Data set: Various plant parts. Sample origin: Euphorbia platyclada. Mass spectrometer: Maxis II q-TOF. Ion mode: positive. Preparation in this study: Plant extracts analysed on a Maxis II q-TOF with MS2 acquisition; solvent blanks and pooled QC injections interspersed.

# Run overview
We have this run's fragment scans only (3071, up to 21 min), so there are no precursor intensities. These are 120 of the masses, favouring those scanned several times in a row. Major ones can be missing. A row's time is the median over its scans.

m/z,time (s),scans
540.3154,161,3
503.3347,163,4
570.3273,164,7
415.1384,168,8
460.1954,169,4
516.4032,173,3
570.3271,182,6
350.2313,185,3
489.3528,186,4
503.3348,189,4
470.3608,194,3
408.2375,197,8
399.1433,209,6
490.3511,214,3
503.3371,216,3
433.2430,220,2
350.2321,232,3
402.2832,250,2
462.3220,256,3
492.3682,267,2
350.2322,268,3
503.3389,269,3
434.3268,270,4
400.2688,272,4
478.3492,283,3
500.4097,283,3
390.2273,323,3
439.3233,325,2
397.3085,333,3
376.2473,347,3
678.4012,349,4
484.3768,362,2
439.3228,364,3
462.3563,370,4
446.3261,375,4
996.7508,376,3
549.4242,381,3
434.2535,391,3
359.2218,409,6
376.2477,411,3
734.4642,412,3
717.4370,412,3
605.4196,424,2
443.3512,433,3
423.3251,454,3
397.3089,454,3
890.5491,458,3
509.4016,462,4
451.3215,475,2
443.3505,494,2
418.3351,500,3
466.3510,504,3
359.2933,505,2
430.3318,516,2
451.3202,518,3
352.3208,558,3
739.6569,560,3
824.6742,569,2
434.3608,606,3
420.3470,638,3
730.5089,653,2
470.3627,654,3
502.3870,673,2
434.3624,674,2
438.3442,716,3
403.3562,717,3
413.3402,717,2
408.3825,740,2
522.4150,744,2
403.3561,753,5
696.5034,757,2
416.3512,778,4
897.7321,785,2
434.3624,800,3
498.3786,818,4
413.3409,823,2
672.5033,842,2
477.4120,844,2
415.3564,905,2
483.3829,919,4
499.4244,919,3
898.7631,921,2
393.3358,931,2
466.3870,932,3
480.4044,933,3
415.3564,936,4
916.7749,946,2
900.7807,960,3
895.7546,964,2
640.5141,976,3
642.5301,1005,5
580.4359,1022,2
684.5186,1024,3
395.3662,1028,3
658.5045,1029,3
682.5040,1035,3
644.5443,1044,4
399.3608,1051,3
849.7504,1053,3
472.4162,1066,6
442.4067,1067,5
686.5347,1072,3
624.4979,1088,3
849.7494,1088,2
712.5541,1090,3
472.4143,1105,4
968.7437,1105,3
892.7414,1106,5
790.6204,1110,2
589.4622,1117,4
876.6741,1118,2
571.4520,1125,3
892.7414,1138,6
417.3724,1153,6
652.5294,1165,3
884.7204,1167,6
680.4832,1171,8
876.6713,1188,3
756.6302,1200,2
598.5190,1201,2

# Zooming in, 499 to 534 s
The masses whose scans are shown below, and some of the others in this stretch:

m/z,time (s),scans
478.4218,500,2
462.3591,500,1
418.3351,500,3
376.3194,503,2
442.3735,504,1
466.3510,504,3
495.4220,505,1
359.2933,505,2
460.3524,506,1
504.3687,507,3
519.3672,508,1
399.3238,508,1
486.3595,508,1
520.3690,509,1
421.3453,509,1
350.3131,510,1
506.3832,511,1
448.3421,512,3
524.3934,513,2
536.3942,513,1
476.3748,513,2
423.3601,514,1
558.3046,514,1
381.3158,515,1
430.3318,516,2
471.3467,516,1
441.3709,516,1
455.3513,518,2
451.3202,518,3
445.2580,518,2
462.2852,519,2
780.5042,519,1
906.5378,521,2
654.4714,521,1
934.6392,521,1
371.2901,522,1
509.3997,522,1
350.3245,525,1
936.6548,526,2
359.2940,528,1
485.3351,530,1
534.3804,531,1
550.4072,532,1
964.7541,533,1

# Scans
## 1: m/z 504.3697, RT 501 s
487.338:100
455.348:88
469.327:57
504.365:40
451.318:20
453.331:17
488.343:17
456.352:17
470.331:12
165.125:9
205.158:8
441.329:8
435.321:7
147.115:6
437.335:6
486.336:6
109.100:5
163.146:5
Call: Likely formula C30H46O5 ([M+NH4]+, ion C30H50NO5+).
Assigned peaks:
- 109.100: C8H13+
- 147.115: C11H15+
- 163.146: C12H19+
- 165.125: C11H17O+
- 205.158: C14H21O+
- 451.318: C30H43O3+ loss of 2 H2O + NH3
- 469.327: C30H45O4+ loss of H2O + NH3
- 487.338: C30H47O5+ loss of NH3
- 504.365: precursor

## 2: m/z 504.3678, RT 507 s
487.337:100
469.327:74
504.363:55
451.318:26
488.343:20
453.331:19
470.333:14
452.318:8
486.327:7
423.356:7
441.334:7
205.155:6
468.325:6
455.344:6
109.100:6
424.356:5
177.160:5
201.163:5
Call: Likely formula C30H46O5 ([M+NH4]+, ion C30H50NO5+).
Assigned peaks:
- 109.100: C8H13+
- 201.163: C15H21+
- 424.356: C29H46NO+ loss of CH4O4
- 441.334: C29H45O3+ loss of CH5NO2
- 451.318: C30H43O3+ loss of 2 H2O + NH3
- 452.318: C29H42NO3+
- 469.327: C30H45O4+ loss of H2O + NH3
- 487.337: C30H47O5+ loss of NH3
- 504.363: precursor

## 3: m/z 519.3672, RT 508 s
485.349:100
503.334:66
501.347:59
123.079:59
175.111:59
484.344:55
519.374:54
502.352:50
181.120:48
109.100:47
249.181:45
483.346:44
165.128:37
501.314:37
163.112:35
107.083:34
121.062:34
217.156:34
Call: Best ion formula, uncertain: C31H51O6+. This ion alone may not settle the call. Much of the strong signal is not assigned to this ion.

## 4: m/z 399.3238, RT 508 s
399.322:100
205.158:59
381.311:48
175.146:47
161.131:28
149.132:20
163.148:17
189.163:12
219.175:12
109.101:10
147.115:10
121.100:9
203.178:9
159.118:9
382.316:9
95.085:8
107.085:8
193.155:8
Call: Composition C27H43O2+; not identified further.
Assigned peaks:
- 95.085: C7H11+
- 107.085: C8H11+
- 109.101: C8H13+
- 147.115: C11H15+
- 159.118: C12H15+
- 163.148: C12H19+
- 175.146: C13H19+
- 205.158: C14H21O+
- 219.175: C15H23O+
- 381.311: C27H41O+ loss of H2O
- 399.322: precursor

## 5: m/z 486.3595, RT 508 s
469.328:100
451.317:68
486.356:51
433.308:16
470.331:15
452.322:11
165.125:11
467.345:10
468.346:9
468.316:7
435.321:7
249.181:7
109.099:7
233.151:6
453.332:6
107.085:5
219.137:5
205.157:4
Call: Best ion formula, uncertain: C30H48NO4+.
Assigned peaks:
- 107.085: C8H11+
- 109.099: C8H13+
- 205.157: C14H21O+
- 219.137: C14H19O2+
- 233.151: C15H21O2+
- 433.308: C30H41O2+ loss of 2 H2O + NH3
- 451.317: C30H43O3+ loss of H2O + NH3
- 468.346: C30H46NO3+ loss of H2O
- 469.328: C30H45O4+ loss of NH3
- 486.356: precursor

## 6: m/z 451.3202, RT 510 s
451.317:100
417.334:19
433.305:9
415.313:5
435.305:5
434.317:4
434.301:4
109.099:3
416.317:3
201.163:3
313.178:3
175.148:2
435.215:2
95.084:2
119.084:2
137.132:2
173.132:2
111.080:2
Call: Best ion formula, uncertain: C30H43O3+. This ion alone may not settle the call.

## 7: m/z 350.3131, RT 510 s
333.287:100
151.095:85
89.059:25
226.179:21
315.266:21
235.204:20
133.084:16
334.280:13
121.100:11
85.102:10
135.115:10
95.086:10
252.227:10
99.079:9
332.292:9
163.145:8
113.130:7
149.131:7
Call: Neutral losses: NH3 to 333.287. By mass alone: 89.059 C4H9O2+, 85.102 C6H13+. Formula: undetermined. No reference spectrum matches.

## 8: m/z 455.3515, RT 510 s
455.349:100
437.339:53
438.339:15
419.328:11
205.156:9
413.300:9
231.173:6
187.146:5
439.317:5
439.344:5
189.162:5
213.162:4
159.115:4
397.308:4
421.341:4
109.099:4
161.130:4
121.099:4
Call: Likely formula C30H46O3 ([M+H]+, ion C30H47O3+).
Assigned peaks:
- 109.099: C8H13+
- 159.115: C12H15+
- 187.146: C14H19+
- 205.156: C14H21O+
- 213.162: C16H21+
- 231.173: C16H23O+
- 397.308: C27H41O2+ loss of C3H6O
- 413.300: C27H41O3+ loss of C3H6
- 419.328: C30H43O+ loss of 2 H2O
- 437.339: C30H45O2+ loss of H2O
- 439.317: C29H43O3+ loss of CH4
- 455.349: precursor

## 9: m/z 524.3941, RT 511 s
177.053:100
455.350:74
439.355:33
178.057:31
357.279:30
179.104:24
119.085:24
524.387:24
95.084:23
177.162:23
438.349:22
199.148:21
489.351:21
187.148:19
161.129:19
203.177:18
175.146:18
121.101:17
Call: Best ion formula, uncertain: C30H54NO6+. A better scan would help confirm this.
Assigned peaks:
- 95.084: C7H11+
- 119.085: C9H11+
- 175.146: C13H19+
- 177.053: C10H9O3+
- 187.148: C14H19+
- 199.148: C15H19+

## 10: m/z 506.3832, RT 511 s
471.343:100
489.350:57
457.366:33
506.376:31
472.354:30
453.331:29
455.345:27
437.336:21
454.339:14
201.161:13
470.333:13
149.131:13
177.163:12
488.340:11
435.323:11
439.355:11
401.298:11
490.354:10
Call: Likely formula C30H48O5 ([M+NH4]+, ion C30H52NO5+).
Assigned peaks:
- 435.323: C30H43O2+
- 453.331: C30H45O3+ loss of 2 H2O + NH3
- 471.343: C30H47O4+ loss of H2O + NH3

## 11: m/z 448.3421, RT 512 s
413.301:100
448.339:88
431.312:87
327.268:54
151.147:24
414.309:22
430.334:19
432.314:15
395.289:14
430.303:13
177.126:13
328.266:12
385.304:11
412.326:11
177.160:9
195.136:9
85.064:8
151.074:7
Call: Best ion formula, uncertain: C27H46NO4+.
Assigned peaks:
- 85.064: C5H9O+
- 151.074: C9H11O2+
- 151.147: C11H19+
- 177.126: C12H17O+
- 195.136: C12H19O2+
- 327.268: C23H35O+
- 328.266: C22H34NO+
- 413.301: C27H41O3+ loss of H2O + NH3
- 430.334: C27H44NO3+ loss of H2O
- 431.312: C27H43O4+ loss of NH3
- 448.339: precursor

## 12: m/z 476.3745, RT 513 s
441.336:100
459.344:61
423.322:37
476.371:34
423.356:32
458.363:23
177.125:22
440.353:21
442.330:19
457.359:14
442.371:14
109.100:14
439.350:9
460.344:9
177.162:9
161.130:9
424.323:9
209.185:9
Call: Composition C29H50NO4+; not identified further.
Assigned peaks:
- 109.100: C8H13+
- 177.125: C12H17O+
- 423.322: C29H43O2+ loss of 2 H2O + NH3
- 440.353: C29H46NO2+ loss of 2 H2O
- 441.336: C29H45O3+ loss of H2O + NH3
- 442.330: C28H44NO3+
- 458.363: C29H48NO3+ loss of H2O
- 459.344: C29H47O4+ loss of NH3
- 476.371: precursor

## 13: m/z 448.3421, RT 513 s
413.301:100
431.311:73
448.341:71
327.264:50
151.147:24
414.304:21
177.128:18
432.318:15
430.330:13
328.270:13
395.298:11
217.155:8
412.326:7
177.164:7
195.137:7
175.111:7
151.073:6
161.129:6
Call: Best ion formula, uncertain: C27H46NO4+.
Assigned peaks:
- 151.073: C9H11O2+
- 151.147: C11H19+
- 175.111: C12H15O+
- 177.128: C12H17O+
- 195.137: C12H19O2+
- 395.298: C27H39O2+ loss of 2 H2O + NH3
- 413.301: C27H41O3+ loss of H2O + NH3
- 430.330: C27H44NO3+ loss of H2O
- 431.311: C27H43O4+ loss of NH3
- 448.341: precursor

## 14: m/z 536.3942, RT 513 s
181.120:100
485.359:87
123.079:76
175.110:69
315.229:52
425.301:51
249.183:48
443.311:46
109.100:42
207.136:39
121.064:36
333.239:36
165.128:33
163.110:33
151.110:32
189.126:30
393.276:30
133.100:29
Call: Best ion formula, uncertain: C31H54NO6+. A better scan would help confirm this.
Assigned peaks:
- 109.100: C8H13+
- 121.064: C8H9O+
- 123.079: C8H11O+
- 151.110: C10H15O+
- 163.110: C11H15O+
- 165.128: C11H17O+
- 175.110: C12H15O+
- 181.120: C11H17O2+
- 189.126: C13H17O+
- 207.136: C13H19O2+
- 249.183: C16H25O2+
- 315.229: C21H31O2+
- 333.239: C21H33O3+
- 425.301: C28H41O3+
- 443.311: C28H43O4+
Possible structures for C31H50O6 [M+NH4]+ (probability):
- CC(=O)OC1CC2(C)C(CC(O)C3C4(C)CCC(O)C(C)C4CCC32C)C1C(CCC=C(C)C)C(=O)O 12%
- COC(=O)C12CCC(C)C(C)(O)C1C1=CCC3C4(C)CC(O)C(O)C(C)(CO)C4CCC3(C)C1(C)CC2 3%
- other 85%

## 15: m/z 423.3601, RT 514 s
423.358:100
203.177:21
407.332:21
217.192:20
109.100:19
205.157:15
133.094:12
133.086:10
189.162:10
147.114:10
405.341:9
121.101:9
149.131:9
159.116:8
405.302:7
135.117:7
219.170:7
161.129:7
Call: Composition C30H47O+; not identified further.
Assigned peaks:
- 109.100: C8H13+
- 135.117: C10H15+
- 159.116: C12H15+
- 205.157: C14H21O+
- 407.332: C29H43O+ loss of CH4
- 423.358: precursor

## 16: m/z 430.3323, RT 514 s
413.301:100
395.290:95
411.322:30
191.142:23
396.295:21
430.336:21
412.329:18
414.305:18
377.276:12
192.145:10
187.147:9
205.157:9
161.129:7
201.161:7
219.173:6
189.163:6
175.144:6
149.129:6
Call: Likely formula C27H40O3 ([M+NH4]+, ion C27H44NO3+).
Assigned peaks:
- 187.147: C14H19+
- 191.142: C13H19O+
- 205.157: C14H21O+
- 219.173: C15H23O+
- 395.290: C27H39O2+ loss of H2O + NH3
- 413.301: C27H41O3+ loss of NH3

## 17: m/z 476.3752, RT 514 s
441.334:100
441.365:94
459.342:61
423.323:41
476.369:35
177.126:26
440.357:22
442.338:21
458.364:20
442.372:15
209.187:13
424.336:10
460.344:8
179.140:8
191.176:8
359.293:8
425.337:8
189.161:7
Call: Best ion formula, uncertain: C29H50NO4+. This ion alone may not settle the call.
Assigned peaks:
- 177.126: C12H17O+
- 209.187: C14H25O+
- 359.293: C24H39O2+
- 423.323: C29H43O2+ loss of 2 H2O + NH3
- 441.334: C29H45O3+ loss of H2O + NH3
- 458.364: C29H48NO3+ loss of H2O
- 459.342: C29H47O4+ loss of NH3
- 476.369: precursor

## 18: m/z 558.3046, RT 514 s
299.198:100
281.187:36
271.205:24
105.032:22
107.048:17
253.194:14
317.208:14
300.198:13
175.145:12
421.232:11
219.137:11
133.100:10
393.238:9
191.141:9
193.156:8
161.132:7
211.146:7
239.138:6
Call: Likely formula C31H40O8 ([M+NH4]+, ion C31H44NO8+).
Assigned peaks:
- 105.032: C7H5O+
- 107.048: C7H7O+
- 191.141: C13H19O+
- 193.156: C13H21O+
- 211.146: C16H19+
- 219.137: C14H19O2+
- 253.194: C19H25+
- 271.205: C19H27O+
- 281.187: C20H25O+
- 299.198: C20H27O2+
- 300.198: C19H26NO2+
- 317.208: C20H29O3+
- 393.238: C26H33O3+
- 421.232: C27H33O4+

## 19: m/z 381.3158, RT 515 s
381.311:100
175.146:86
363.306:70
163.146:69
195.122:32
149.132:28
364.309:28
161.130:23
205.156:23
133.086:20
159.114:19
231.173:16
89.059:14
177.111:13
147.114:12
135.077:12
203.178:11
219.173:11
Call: Best ion formula, uncertain: C27H41O+.
Assigned peaks:
- 163.146: C12H19+
- 175.146: C13H19+
- 219.173: C15H23O+
- 231.173: C16H23O+
- 363.306: C27H39+ loss of H2O
- 381.311: precursor

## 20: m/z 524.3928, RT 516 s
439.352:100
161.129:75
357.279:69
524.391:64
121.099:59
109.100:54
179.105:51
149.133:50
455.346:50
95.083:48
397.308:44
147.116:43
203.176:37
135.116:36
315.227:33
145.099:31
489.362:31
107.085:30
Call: Best ion formula, uncertain: C30H54NO6+. A better scan would help confirm this. Much of the strong signal is not assigned to this ion.

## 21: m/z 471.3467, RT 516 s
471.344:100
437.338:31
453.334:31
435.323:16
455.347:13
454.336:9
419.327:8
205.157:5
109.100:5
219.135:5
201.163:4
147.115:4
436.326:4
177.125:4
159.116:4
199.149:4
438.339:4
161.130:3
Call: Likely formula C30H46O4 ([M+H]+, ion C30H47O4+).
Assigned peaks:
- 109.100: C8H13+
- 147.115: C11H15+
- 159.116: C12H15+
- 199.149: C15H19+
- 201.163: C15H21+
- 205.157: C14H21O+
- 219.135: C14H19O2+
- 435.323: C30H43O2+ loss of 2 H2O
- 453.334: C30H45O3+ loss of H2O
- 471.344: precursor

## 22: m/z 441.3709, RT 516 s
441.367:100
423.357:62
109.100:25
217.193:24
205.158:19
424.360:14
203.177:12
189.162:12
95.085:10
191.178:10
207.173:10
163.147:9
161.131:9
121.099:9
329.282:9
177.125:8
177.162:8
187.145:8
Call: Composition C30H49O2+; not identified further.
Assigned peaks:
- 95.085: C7H11+
- 109.100: C8H13+
- 163.147: C12H19+
- 205.158: C14H21O+
- 207.173: C14H23O+
- 329.282: C23H37O+
- 423.357: C30H47O+ loss of H2O
- 441.367: precursor

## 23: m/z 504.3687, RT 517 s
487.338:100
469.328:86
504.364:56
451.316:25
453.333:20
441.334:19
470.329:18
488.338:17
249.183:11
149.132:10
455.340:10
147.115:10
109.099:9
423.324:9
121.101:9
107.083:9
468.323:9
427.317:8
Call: Likely formula C30H46O5 ([M+NH4]+, ion C30H50NO5+).
Assigned peaks:
- 109.099: C8H13+
- 147.115: C11H15+
- 249.183: C16H25O2+
- 423.324: C29H43O2+
- 427.317: C28H43O3+ loss of C2H7NO2
- 441.334: C29H45O3+ loss of CH5NO2
- 451.316: C30H43O3+ loss of 2 H2O + NH3
- 469.328: C30H45O4+ loss of H2O + NH3
- 487.338: C30H47O5+ loss of NH3
- 488.338: C29H46NO5+ loss of CH4
- 504.364: precursor

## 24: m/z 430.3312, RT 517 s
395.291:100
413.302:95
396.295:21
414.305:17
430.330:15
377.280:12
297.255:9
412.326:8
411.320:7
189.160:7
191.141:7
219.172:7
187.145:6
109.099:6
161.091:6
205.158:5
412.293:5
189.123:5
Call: Likely formula C27H40O3 ([M+NH4]+, ion C27H44NO3+).
Assigned peaks:
- 191.141: C13H19O+
- 205.158: C14H21O+
- 219.172: C15H23O+
- 297.255: C22H33+
- 377.280: C27H37O+ loss of 2 H2O + NH3
- 395.291: C27H39O2+ loss of H2O + NH3
- 413.302: C27H41O3+ loss of NH3
- 430.330: precursor

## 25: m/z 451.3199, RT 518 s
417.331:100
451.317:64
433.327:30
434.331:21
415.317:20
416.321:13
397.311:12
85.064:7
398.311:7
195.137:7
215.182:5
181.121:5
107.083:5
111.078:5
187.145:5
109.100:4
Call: Composition C30H43O3+; not identified further. This ion alone may not settle the call. Much of the strong signal is not assigned to this ion.

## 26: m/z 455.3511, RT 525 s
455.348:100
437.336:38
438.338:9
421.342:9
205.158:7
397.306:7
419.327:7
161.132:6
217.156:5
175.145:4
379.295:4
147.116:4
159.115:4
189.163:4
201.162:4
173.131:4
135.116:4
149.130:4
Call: Likely formula C30H46O3 ([M+H]+, ion C30H47O3+).
Assigned peaks:
- 135.116: C10H15+
- 147.116: C11H15+
- 159.115: C12H15+
- 173.131: C13H17+
- 201.162: C15H21+
- 205.158: C14H21O+
- 217.156: C15H21O+
- 379.295: C27H39O+ loss of C3H8O2
- 397.306: C27H41O2+ loss of C3H6O
- 419.327: C30H43O+ loss of 2 H2O
- 437.336: C30H45O2+ loss of H2O
- 455.348: precursor

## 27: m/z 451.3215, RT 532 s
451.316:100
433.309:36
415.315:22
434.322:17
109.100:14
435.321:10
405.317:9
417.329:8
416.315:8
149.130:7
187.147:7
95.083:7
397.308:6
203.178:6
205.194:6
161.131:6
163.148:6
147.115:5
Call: Composition C30H43O3+; not identified further. This ion alone may not settle the call.
Assigned peaks:
- 109.100: C8H13+
- 163.148: C12H19+
- 187.147: C14H19+
- 397.308: C27H41O2+ loss of C3H2O
- 405.317: C29H41O+ loss of CH2O2
- 433.309: C30H41O2+ loss of H2O
- 451.316: precursor

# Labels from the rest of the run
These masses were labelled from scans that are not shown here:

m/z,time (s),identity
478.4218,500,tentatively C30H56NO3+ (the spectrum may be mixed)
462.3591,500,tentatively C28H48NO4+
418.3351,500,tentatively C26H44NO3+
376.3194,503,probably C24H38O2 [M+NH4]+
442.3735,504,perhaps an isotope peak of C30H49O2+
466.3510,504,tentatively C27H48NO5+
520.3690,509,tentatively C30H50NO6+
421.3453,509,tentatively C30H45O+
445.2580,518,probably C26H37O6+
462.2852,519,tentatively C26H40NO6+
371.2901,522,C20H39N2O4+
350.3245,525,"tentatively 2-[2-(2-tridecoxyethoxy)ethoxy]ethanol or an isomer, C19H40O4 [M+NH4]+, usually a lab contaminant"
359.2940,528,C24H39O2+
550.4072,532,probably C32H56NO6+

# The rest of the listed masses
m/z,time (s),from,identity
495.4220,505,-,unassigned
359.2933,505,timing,probably [M+H]+ of the molecule that gives 376.3194 (C24H38O2)
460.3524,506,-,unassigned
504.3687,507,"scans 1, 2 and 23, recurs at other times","probably C30H46O5 [M+NH4]+ (perhaps background, or a peak's tail)"
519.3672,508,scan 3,tentatively C31H51O6+ (the spectrum may be mixed)
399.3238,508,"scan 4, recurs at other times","C27H43O2+ (perhaps background, or a peak's tail)"
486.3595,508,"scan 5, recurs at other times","tentatively C30H48NO4+ (perhaps background, or a peak's tail)"
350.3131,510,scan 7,unassigned
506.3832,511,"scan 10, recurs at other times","probably C30H48O5 [M+NH4]+ (perhaps background, or a peak's tail)"
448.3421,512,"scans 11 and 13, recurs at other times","tentatively C27H46NO4+ (perhaps background, or a peak's tail)"
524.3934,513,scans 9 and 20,tentatively C30H54NO6+
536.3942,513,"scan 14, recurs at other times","tentatively C31H54NO6+ (perhaps background, or a peak's tail)"
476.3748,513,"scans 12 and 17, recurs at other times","C29H50NO4+ (perhaps background, or a peak's tail)"
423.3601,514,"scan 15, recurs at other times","C30H47O+ (perhaps background, or a peak's tail)"
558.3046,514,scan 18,probably C31H40O8 [M+NH4]+
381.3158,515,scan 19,tentatively C27H41O+
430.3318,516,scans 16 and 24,probably C27H40O3 [M+NH4]+
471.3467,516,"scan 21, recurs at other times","probably C30H46O4 [M+H]+ (perhaps background, or a peak's tail)"
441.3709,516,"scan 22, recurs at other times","C30H49O2+ (perhaps background, or a peak's tail)"
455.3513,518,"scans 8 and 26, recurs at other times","probably C30H46O3 [M+H]+ (perhaps background, or a peak's tail)"
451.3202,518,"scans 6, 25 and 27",tentatively C30H43O3+
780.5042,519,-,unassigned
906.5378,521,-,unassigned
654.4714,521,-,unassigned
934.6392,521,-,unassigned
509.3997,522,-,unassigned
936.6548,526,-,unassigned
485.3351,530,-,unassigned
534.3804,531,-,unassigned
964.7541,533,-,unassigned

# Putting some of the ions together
- At 503 s, 2 masses probably come from one molecule, C24H38O2: 376.3194 [M+NH4]+ and 359.2933 [M+H]+.